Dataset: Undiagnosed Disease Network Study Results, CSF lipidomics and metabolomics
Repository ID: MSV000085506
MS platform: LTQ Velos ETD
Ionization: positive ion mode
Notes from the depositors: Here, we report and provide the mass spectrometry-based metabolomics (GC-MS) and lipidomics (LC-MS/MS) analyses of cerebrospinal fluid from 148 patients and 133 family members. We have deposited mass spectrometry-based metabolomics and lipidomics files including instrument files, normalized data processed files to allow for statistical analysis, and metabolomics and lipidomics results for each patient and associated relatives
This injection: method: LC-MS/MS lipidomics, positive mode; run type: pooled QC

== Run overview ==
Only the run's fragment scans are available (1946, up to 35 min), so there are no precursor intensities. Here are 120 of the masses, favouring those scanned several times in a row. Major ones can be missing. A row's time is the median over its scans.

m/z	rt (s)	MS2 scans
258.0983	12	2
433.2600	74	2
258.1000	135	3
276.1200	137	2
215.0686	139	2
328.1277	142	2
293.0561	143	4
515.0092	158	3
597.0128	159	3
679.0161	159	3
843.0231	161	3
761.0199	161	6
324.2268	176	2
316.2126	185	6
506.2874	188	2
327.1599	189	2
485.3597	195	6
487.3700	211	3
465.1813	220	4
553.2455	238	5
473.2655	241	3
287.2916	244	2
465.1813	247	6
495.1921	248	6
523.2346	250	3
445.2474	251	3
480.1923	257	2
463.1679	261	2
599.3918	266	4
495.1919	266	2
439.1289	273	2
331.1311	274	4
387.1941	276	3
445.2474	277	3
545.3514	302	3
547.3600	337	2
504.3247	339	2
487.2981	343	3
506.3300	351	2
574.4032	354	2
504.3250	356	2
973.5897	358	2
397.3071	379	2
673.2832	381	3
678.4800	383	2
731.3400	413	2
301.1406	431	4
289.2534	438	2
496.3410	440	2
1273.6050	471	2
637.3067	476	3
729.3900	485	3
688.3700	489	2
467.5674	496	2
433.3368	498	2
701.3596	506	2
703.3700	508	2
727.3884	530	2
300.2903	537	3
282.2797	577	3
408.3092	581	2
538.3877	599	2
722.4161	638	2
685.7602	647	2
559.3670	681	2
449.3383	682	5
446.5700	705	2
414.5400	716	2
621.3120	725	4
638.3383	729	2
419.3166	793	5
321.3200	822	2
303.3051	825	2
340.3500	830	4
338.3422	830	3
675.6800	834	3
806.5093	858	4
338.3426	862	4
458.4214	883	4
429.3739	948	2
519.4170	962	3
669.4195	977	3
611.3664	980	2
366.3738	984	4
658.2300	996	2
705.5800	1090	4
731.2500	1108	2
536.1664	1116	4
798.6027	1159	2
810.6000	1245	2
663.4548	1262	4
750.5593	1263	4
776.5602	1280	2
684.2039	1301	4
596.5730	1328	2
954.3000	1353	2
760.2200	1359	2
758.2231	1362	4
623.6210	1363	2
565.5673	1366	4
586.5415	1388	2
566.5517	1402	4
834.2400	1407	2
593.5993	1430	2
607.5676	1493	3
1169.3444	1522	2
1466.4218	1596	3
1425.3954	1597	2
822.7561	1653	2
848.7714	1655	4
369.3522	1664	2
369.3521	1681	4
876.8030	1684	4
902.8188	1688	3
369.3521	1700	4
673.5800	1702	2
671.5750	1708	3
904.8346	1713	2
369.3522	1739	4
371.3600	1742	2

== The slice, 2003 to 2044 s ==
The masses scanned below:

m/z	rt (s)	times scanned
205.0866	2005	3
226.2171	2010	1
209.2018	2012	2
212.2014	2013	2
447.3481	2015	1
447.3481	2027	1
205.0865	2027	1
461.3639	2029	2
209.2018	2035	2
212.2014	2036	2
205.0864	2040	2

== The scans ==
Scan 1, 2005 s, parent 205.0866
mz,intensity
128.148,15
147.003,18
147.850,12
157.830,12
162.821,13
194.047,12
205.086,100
Best ion formula, uncertain: C12H13O3+. This scan alone may not settle the call.

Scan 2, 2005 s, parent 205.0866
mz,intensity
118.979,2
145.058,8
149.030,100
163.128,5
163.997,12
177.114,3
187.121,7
Best ion formula, uncertain: C12H13O3+. This scan alone may not settle the call. Much of the strong signal is not assigned to this ion.

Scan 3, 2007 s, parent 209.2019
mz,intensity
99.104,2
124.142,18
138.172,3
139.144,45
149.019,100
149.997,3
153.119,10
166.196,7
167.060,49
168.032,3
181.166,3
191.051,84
Best ion formula, uncertain: C13H25N2+. This scan alone may not settle the call. Much of the strong signal is not assigned to this ion.

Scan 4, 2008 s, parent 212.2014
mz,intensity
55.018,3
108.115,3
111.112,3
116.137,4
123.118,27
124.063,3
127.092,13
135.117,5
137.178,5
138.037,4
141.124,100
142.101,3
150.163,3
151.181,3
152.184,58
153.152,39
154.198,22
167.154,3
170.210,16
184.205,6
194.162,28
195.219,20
Best ion formula, uncertain: C13H26NO+. This scan alone may not settle the call. Much of the strong signal is not assigned to this ion.

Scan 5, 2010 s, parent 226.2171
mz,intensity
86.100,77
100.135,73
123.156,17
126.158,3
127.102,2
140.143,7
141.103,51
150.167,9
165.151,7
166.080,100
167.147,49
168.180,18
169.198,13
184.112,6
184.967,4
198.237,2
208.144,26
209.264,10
Best ion formula, uncertain: C14H28NO+. This scan alone may not settle the call. Much of the strong signal is not assigned to this ion.

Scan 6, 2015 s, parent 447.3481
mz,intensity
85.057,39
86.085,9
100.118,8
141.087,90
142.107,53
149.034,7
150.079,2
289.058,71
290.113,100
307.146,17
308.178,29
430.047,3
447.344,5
Best ion formula, uncertain: C28H47O4+. This scan alone may not settle the call. Much of the strong signal is not assigned to this ion.

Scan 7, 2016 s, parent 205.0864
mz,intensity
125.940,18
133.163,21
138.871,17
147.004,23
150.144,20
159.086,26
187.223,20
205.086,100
Best ion formula, uncertain: C12H13O3+. This scan alone may not settle the call.

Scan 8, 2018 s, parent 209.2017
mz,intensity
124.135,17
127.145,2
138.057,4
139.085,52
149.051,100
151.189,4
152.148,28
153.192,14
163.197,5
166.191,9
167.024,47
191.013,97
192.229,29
Likely siloxane background ion. This scan alone may not settle the call. Estimated probability 0.93.

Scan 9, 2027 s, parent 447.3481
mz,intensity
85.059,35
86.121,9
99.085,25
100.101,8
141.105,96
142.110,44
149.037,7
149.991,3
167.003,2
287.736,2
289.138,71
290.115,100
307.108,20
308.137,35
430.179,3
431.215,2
Best ion formula, uncertain: C28H47O4+. This scan alone may not settle the call. Much of the strong signal is not assigned to this ion.

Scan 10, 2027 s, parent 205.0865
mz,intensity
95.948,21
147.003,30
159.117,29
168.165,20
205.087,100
Best ion formula, uncertain: C12H13O3+. This scan alone may not settle the call.

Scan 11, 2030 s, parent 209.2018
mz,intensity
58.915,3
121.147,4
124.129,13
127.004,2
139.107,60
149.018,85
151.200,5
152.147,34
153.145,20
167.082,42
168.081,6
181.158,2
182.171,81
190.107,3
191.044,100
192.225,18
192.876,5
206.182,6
Likely siloxane background ion. This scan alone may not settle the call. Estimated probability 0.93.

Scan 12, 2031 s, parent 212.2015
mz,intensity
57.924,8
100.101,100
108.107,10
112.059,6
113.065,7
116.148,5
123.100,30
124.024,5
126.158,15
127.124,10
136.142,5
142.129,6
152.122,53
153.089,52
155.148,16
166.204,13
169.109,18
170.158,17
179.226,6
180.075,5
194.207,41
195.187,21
Best ion formula, uncertain: C13H26NO+. Much of the strong signal is not assigned to this ion.

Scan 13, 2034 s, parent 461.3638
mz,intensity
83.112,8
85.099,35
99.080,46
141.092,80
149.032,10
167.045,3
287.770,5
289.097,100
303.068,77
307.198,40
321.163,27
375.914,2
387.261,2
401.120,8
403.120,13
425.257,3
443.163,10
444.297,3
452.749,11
Best ion formula, uncertain: C29H49O4+. This ion alone may not settle the call. Much of the strong signal is not assigned to this ion.

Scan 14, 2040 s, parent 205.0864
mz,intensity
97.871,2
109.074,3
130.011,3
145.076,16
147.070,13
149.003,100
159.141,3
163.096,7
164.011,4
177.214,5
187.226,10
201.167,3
Best ion formula, uncertain: C12H13O3+. This scan alone may not settle the call. Much of the strong signal is not assigned to this ion.

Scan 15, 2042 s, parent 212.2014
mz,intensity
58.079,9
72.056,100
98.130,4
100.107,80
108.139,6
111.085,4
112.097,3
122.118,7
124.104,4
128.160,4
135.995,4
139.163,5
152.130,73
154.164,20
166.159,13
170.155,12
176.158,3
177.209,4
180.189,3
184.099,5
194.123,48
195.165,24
Best ion formula, uncertain: C13H26NO+.

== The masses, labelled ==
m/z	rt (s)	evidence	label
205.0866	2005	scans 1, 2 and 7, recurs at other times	tentatively C12H13O3+ (perhaps background, or a peak's tail)
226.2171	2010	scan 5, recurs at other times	tentatively C14H28NO+ (the spectrum may be mixed) (perhaps background, or a peak's tail)
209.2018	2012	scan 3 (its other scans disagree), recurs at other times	tentatively C13H25N2+ (the spectrum may be mixed) (perhaps background, or a peak's tail)
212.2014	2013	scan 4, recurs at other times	tentatively C13H26NO+ (the spectrum may be mixed) (perhaps background, or a peak's tail)
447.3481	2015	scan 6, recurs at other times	tentatively C28H47O4+ (the spectrum may be mixed) (perhaps background, or a peak's tail)
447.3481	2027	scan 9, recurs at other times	tentatively C28H47O4+ (the spectrum may be mixed) (perhaps background, or a peak's tail)
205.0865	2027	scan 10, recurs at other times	tentatively C12H13O3+ (perhaps background, or a peak's tail)
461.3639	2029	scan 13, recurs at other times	tentatively C29H49O4+ (the spectrum may be mixed) (perhaps background, or a peak's tail)
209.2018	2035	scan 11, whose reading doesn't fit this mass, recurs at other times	unknown (perhaps background, or a peak's tail)
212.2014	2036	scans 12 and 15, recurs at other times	tentatively C13H26NO+ (the spectrum may be mixed) (perhaps background, or a peak's tail)
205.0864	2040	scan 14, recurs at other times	tentatively C12H13O3+ (the spectrum may be mixed) (perhaps background, or a peak's tail)